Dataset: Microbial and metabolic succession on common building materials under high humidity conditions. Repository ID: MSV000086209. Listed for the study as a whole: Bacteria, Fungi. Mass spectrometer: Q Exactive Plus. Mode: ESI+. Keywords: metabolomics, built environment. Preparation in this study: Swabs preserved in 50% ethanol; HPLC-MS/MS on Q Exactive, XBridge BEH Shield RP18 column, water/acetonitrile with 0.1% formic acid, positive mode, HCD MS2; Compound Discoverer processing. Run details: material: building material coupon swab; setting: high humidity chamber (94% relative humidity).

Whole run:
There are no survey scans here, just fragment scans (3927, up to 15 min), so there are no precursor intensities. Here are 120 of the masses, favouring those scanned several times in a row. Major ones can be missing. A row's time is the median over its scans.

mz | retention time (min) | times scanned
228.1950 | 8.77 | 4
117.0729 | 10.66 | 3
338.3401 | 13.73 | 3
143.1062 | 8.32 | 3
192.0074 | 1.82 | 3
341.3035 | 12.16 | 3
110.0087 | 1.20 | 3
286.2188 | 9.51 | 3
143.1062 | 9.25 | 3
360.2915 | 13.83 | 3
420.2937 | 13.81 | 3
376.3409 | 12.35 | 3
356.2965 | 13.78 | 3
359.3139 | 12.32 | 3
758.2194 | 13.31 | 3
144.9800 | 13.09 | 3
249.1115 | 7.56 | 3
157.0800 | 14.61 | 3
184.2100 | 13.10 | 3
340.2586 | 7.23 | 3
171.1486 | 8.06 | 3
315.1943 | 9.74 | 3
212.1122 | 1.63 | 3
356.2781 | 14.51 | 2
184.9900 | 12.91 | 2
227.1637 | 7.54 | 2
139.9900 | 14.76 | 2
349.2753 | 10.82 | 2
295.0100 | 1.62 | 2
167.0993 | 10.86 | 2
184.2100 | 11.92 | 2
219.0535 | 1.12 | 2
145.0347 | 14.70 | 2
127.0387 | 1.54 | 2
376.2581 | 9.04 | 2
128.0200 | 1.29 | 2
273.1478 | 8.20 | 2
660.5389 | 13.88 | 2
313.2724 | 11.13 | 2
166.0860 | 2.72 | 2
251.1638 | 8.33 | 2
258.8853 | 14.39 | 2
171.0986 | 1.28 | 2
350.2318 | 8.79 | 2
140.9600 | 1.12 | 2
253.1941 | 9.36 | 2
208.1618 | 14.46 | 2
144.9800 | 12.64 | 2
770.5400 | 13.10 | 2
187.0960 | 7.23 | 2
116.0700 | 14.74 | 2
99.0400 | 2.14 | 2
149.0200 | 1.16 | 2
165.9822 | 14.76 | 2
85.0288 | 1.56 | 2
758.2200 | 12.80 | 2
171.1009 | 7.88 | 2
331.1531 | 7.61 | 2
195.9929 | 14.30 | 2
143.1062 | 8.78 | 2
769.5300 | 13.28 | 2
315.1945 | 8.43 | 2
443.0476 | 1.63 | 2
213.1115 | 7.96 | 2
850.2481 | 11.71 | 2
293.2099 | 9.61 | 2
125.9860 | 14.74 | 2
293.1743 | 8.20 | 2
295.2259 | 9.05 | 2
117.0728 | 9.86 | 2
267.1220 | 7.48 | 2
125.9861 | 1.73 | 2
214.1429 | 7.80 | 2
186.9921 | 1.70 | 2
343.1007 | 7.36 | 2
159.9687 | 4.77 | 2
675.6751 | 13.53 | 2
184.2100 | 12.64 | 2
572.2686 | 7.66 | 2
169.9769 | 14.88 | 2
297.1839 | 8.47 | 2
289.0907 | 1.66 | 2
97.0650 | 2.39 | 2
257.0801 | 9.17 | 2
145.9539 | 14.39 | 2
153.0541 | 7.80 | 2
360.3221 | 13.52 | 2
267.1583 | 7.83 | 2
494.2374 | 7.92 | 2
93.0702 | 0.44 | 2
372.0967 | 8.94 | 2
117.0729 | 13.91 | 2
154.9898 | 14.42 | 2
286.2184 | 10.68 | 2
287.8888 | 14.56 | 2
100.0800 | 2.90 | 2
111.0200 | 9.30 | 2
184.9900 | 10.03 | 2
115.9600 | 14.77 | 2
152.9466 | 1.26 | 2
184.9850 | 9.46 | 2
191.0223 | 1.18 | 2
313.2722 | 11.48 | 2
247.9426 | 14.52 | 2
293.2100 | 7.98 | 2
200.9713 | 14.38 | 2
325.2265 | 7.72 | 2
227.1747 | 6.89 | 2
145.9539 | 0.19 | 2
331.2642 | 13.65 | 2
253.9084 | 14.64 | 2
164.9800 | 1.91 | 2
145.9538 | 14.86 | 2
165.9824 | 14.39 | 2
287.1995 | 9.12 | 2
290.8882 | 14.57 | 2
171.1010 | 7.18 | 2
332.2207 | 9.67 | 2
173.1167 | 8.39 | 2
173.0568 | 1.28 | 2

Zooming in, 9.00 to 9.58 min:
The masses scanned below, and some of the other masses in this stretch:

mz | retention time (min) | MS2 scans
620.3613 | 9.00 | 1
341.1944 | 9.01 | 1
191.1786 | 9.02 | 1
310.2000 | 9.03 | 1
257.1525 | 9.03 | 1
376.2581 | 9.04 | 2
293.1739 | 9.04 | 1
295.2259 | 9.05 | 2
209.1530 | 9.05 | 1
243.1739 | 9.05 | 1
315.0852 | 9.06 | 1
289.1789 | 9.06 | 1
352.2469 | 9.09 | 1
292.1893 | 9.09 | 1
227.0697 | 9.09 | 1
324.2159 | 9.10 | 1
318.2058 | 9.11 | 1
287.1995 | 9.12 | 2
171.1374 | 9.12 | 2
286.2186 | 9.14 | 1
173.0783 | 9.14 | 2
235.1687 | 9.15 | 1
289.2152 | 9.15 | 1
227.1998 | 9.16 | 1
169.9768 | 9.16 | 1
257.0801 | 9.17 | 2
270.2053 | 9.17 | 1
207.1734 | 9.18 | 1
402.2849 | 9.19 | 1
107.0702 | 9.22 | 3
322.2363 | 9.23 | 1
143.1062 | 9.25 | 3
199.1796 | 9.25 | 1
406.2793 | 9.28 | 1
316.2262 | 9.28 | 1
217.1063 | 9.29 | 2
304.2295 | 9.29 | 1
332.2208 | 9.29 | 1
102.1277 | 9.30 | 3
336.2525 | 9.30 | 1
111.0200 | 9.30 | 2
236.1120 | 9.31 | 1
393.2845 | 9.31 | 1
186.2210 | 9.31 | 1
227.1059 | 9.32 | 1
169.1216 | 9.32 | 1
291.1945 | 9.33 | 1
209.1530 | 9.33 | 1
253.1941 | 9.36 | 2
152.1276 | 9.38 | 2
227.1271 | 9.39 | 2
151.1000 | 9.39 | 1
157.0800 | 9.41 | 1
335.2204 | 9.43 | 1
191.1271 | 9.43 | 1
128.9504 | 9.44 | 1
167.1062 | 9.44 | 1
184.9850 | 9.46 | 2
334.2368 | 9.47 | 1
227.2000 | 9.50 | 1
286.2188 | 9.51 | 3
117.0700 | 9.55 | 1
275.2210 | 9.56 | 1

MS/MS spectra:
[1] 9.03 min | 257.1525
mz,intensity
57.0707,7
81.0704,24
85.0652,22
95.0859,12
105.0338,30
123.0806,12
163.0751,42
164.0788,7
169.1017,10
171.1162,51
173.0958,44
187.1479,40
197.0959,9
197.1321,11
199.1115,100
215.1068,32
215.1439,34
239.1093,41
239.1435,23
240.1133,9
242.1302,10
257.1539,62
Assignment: Composition C17H21O2+; not identified further.
Annotated peaks:
  257.1539 = C17H21O2+ precursor
  239.1435 = C17H19O+ loss of H2O
  215.1439 = C15H19O+ loss of C2H2O
  215.1068 = C14H15O2+ loss of C3H6
  199.1115 = C14H15O+ loss of C3H6O
  197.1321 = C15H17+ loss of C2H4O2
  197.0959 = C14H13O+ loss of C3H8O
  187.1479 = C14H19+ loss of C3H2O2
  173.0958 = C12H13O+ loss of C5H8O
  171.1162 = C13H15+ loss of C4H6O2
  169.1017 = C13H13+ loss of C4H8O2
  163.0751 = C10H11O2+ loss of C7H10
  123.0806 = C8H11O+ loss of C9H10O
  105.0338 = C7H5O+ loss of C10H16O
  95.0859 = C7H11+ loss of C10H10O2
  85.0652 = C5H9O+ loss of C12H12O
  81.0704 = C6H9+ loss of C11H12O2
  57.0707 = C4H9+

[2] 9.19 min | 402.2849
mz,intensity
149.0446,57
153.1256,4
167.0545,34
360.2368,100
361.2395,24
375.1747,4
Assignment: Likely siloxane background ion.

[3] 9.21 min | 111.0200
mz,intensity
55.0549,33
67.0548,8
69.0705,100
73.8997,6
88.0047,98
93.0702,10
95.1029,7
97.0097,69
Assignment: No formula scored well. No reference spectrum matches.

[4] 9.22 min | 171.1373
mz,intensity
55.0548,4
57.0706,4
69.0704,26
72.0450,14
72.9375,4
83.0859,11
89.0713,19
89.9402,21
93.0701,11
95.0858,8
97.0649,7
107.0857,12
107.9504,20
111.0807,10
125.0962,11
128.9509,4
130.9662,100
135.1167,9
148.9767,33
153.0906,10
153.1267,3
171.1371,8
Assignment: Composition C10H19O2+; not identified further. Much of the strong signal is not assigned to this ion.

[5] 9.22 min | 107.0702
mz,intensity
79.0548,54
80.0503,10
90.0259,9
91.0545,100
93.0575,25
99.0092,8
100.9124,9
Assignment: Composition C4H11O3+; not identified further. A better scan would help confirm this. Much of the strong signal is not assigned to this ion.

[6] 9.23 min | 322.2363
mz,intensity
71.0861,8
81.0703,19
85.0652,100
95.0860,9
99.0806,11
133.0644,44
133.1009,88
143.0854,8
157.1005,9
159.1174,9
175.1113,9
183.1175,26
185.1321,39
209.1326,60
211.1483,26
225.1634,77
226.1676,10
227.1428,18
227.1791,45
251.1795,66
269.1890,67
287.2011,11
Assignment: Ion formula probably C19H32NO3+.
Annotated peaks:
  287.2011 = C19H27O2+ loss of H2O + NH3
  269.1890 = C19H25O+ loss of 2 H2O + NH3
  251.1795 = C19H23+
  227.1791 = C17H23+
  227.1428 = C16H19O+
  225.1634 = C17H21+
  211.1483 = C16H19+
  209.1326 = C16H17+
  175.1113 = C12H15O+ loss of C7H17NO2
  159.1174 = C12H15+ loss of C7H17NO3
  157.1005 = C12H13+
  143.0854 = C11H11+
  133.1009 = C10H13+ loss of C9H19NO3
  133.0644 = C9H9O+ loss of C10H23NO2
  99.0806 = C6H11O+
  95.0860 = C7H11+
  85.0652 = C5H9O+
  81.0703 = C6H9+
  71.0861 = C5H11+

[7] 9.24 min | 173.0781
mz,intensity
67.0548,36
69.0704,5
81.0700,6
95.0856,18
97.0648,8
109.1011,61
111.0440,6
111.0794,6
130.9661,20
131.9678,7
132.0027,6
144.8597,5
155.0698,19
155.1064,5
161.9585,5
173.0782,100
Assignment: Ion formula probably C6H14NaO4+.

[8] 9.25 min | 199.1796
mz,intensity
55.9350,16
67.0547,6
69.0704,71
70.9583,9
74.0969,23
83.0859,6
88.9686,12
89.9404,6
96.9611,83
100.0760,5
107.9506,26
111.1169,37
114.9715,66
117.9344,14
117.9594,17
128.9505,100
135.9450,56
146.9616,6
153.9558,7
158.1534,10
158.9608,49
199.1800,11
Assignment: Ion formula probably C11H23N2O+. Another ion of the same compound would help confirm this. Much of the strong signal is not assigned to this ion.

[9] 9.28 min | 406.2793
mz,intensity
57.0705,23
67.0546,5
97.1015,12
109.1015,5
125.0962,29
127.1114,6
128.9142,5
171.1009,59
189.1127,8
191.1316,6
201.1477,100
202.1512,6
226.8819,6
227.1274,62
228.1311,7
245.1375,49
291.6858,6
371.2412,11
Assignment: Ion formula probably C20H40NO7+.
Annotated peaks:
  371.2412 = C20H35O6+ loss of H2O + NH3
  245.1375 = C12H21O5+ loss of C8H19NO2
  201.1477 = C11H21O3+
  189.1127 = C9H17O4+
  171.1009 = C9H15O3+
  127.1114 = C8H15O+
  125.0962 = C8H13O+
  109.1015 = C8H13+
  97.1015 = C7H13+
  67.0546 = C5H7+
  57.0705 = C4H9+

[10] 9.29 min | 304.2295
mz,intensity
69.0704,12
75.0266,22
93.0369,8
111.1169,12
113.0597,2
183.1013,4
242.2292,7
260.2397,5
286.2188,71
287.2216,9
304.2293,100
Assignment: Losses from the precursor: H2O to 286.2188. Candidate ion formulas, none certain: C16H34NO2S+, score 0.55. If right, neutral C16H33NO2S, [M+H]+. Assuming C16H34NO2S+: peaks explained: 286.2188 C16H32NOS+, 260.2397 C15H34NS+, 111.1169 C8H15+, 93.0369 C3H9OS+, 75.0266 C3H7S+, 69.0704 C5H9+. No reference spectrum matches.

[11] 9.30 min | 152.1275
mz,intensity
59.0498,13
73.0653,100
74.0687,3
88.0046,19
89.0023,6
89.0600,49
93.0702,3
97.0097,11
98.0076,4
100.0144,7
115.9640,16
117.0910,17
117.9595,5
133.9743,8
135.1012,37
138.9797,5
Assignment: [M+NH4]+ of C6H14O3; best candidate, uncertain: 2-(2-Ethoxyethoxy)ethanol, CCOCCOCCO. Class: Organooxygen compounds.
Candidates for C6H14O3 [M+NH4]+, with the chance of each:
  2-(2-Ethoxyethoxy)ethanol, CCOCCOCCO: 0.65
  something else: 0.35
Annotated peaks:
  135.1012 = C6H15O3+ loss of NH3
  117.0910 = C6H13O2+ loss of H2O + NH3
  89.0600 = C4H9O2+
  73.0653 = C4H9O+
  59.0498 = C3H7O+

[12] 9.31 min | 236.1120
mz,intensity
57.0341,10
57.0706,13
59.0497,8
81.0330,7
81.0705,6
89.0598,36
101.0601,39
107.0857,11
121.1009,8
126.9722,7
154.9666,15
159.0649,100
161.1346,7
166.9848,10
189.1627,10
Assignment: Likely triacetin, CC(=O)OCC(COC(C)=O)OC(C)=O (C9H14O6, [M+NH4]+). Class: Carboxylic acids and derivatives.
Candidates for C9H14O6 [M+NH4]+, with the chance of each:
  triacetin, CC(=O)OCC(COC(C)=O)OC(C)=O: 0.70
  1,1-diacetyloxypropan-2-yl acetate, CC(=O)OC(C)C(OC(C)=O)OC(C)=O: 0.06
  something else: 0.24
Annotated peaks:
  159.0649 = C7H11O4+ loss of C2H7NO2
  107.0857 = C8H11+
  101.0601 = C5H9O2+ loss of C4H9NO4
  89.0598 = C4H9O2+ loss of C5H9NO4
  81.0705 = C6H9+ loss of C3H9NO6
  81.0330 = C5H5O+
  59.0497 = C3H7O+ loss of C6H11NO5
  57.0706 = C4H9+ loss of C5H9NO6
  57.0341 = C3H5O+ loss of C6H13NO5

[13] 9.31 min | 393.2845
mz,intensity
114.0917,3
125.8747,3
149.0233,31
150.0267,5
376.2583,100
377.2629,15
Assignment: Ion formula probably C21H37N4O3+.
Candidates for C21H33N3O3 [M+NH4]+, with the chance of each:
  CC(C)(C)C(=O)Nc1cc(NC(=O)C(C)(C)C)cc(NC(=O)C(C)(C)C)c1: 0.25
  something else: 0.75
Annotated peaks:
  376.2583 = C21H34N3O3+ loss of NH3
  149.0233 = C8H5O3+

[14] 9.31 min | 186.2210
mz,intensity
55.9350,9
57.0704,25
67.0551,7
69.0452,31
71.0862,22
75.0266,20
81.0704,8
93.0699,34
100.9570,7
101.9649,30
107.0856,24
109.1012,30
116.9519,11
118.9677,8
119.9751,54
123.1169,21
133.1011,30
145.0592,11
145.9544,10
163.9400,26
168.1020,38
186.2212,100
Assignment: Ion formula probably C12H28N+. Much of the strong signal is not assigned to this ion.

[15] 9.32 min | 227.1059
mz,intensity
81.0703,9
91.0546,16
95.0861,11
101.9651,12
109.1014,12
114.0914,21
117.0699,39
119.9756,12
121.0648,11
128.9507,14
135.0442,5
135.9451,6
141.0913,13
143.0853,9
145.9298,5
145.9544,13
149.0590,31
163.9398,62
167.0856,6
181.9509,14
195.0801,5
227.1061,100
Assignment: Composition C15H15O2+; not identified further. A better scan would help confirm this.

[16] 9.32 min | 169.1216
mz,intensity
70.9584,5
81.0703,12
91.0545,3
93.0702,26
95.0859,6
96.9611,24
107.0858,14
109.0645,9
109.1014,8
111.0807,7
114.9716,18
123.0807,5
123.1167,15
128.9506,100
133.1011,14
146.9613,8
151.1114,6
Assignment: C10H17O2+; most likely C10H16O2 as [M+H]+. No structure assigned. Much of the strong signal is not assigned to this ion.

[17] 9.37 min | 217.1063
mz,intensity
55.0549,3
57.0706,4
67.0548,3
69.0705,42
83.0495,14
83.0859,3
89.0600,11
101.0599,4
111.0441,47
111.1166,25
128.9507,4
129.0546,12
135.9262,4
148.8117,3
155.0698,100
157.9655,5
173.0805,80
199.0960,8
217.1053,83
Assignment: Candidate ion formulas, none certain: C10H17O5+, score 0.82. If right, neutral C10H16O5, [M+H]+. Assuming C10H17O5+: assigned product ions: 199.0960 C10H15O4+, 173.0805 C8H13O4+, 155.0698 C8H11O3+, 129.0546 C6H9O3+, 111.1166 C8H15+, 111.0441 C6H7O2+, 89.0600 C4H9O2+, 83.0495 C5H7O+, 69.0705 C5H9+. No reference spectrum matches.

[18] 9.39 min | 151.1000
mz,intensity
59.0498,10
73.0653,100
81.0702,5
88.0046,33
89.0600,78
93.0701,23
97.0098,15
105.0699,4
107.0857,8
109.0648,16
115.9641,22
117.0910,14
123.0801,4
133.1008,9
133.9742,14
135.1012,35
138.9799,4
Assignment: Small ions: 109.0648 C7H9O+, 107.0857 C8H11+, 93.0701 C7H9+. No formula scored well. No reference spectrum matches.

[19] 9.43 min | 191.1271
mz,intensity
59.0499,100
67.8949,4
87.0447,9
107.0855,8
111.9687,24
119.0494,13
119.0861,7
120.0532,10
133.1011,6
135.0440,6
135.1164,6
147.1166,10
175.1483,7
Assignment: Composition C9H19O4+; not identified further.
Candidates for C9H20O5 [M+H-H2O]+, with the chance of each:
  COCCOCCOCCOCCO: 0.22
  something else: 0.78
Annotated peaks:
  119.0861 = C9H11+
  107.0855 = C8H11+
  87.0447 = C4H7O2+ loss of C5H12O2
  59.0499 = C3H7O+ loss of C6H12O3

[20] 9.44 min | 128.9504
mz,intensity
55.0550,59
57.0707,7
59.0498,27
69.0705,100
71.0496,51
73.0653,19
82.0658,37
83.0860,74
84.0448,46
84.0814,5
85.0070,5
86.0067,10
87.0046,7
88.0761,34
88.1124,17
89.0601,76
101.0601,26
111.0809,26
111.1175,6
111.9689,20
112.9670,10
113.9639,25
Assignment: No formula scored well. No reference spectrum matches.

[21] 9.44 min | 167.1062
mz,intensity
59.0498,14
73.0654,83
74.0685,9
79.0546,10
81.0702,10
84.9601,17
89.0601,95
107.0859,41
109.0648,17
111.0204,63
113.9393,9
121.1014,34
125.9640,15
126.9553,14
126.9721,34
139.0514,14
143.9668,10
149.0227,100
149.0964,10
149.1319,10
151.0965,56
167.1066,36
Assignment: Composition C10H15O2+; not identified further.

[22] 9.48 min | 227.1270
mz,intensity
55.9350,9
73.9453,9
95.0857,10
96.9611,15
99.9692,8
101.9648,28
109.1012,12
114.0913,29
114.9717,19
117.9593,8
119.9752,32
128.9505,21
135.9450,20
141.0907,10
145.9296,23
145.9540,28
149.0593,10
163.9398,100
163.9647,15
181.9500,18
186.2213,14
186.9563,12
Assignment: Composition C12H19O4+; not identified further. A better scan would help confirm this. Much of the strong signal is not assigned to this ion.

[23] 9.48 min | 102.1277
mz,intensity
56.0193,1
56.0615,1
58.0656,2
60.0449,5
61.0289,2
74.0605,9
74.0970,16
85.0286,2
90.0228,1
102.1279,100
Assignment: Likely Triethylamine, CCN(CC)CC (C6H15N, [M+H]+). Class: Organonitrogen compounds.
Candidates for C6H15N [M+H]+, with the chance of each:
  Triethylamine, CCN(CC)CC: 0.79
  something else: 0.21
Annotated peaks:
  102.1279 = C6H16N+ precursor
  74.0970 = C4H12N+ loss of C2H4
  58.0656 = C3H8N+ loss of C3H8

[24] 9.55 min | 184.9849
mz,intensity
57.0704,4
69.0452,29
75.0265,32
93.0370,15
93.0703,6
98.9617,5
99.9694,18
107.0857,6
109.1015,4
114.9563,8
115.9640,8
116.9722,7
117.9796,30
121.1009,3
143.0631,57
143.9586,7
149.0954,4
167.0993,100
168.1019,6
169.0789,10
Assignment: No formula scored well. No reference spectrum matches.

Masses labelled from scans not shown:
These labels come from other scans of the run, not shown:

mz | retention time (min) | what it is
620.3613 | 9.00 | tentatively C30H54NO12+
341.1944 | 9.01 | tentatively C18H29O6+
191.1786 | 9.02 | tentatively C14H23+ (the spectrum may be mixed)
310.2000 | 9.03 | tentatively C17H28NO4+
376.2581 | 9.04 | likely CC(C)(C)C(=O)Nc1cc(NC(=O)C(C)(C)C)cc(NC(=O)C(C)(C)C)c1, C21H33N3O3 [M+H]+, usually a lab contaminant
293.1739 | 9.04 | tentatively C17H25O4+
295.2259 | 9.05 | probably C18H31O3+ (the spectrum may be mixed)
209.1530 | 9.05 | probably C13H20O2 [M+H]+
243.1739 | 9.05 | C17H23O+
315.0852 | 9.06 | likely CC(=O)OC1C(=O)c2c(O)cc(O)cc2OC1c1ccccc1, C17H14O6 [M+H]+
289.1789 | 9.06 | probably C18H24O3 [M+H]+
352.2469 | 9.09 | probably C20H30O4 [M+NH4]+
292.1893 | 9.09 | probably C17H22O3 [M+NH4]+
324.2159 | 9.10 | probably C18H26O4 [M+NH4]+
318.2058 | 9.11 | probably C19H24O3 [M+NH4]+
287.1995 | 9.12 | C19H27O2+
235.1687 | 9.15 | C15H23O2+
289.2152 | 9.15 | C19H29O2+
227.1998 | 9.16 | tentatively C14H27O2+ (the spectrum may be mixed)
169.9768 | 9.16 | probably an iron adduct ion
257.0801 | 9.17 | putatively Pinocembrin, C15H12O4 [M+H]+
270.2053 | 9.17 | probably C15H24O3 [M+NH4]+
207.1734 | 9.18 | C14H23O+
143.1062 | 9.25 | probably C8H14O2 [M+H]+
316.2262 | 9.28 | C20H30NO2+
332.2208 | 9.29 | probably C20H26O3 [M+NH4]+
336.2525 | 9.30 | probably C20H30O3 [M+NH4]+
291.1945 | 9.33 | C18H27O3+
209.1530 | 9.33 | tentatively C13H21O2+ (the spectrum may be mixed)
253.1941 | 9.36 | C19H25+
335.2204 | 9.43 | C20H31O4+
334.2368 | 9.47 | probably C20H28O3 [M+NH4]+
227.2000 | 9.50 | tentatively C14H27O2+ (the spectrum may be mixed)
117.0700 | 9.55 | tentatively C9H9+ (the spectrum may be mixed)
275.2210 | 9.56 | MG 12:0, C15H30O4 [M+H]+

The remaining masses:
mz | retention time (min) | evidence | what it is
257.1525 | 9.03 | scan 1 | C17H21O2+
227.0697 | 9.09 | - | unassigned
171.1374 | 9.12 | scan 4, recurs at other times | probably C10H19O2+ (the spectrum may be mixed) (perhaps background, or a peak's tail)
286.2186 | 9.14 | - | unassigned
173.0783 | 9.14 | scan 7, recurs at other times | tentatively C6H14NaO4+ (perhaps background, or a peak's tail)
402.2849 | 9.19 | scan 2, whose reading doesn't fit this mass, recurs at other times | unassigned (perhaps background, or a peak's tail)
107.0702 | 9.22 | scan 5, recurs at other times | probably C4H11O3+ (the spectrum may be mixed) (perhaps background, or a peak's tail)
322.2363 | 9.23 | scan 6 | tentatively C19H32NO3+
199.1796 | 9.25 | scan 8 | tentatively C11H23N2O+ (the spectrum may be mixed)
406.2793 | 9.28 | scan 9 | tentatively C20H40NO7+
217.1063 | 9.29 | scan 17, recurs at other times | unassigned (perhaps background, or a peak's tail)
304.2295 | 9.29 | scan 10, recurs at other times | unassigned (perhaps background, or a peak's tail)
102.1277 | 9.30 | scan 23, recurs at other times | likely Triethylamine, C6H15N [M+H]+, usually a lab contaminant (perhaps background, or a peak's tail)
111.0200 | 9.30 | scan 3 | unassigned
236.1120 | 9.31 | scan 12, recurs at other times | likely triacetin, C9H14O6 [M+NH4]+ (perhaps background, or a peak's tail)
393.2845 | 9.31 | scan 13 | tentatively C21H37N4O3+
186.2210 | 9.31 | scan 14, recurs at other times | tentatively C12H28N+ (the spectrum may be mixed) (perhaps background, or a peak's tail)
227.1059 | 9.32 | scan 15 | probably C15H15O2+
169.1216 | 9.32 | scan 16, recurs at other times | probably C10H16O2 [M+H]+ (the spectrum may be mixed) (perhaps background, or a peak's tail)
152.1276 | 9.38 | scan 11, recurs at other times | tentatively 2-(2-Ethoxyethoxy)ethanol, C6H14O3 [M+NH4]+, usually a lab contaminant (perhaps background, or a peak's tail)
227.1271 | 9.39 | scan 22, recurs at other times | probably C12H19O4+ (the spectrum may be mixed) (perhaps background, or a peak's tail)
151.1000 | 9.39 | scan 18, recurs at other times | unassigned (perhaps background, or a peak's tail)
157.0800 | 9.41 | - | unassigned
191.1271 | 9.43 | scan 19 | C9H19O4+
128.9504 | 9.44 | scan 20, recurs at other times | unassigned (perhaps background, or a peak's tail)
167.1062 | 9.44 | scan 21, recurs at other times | probably C10H15O2+ (perhaps background, or a peak's tail)
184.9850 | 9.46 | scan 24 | unassigned
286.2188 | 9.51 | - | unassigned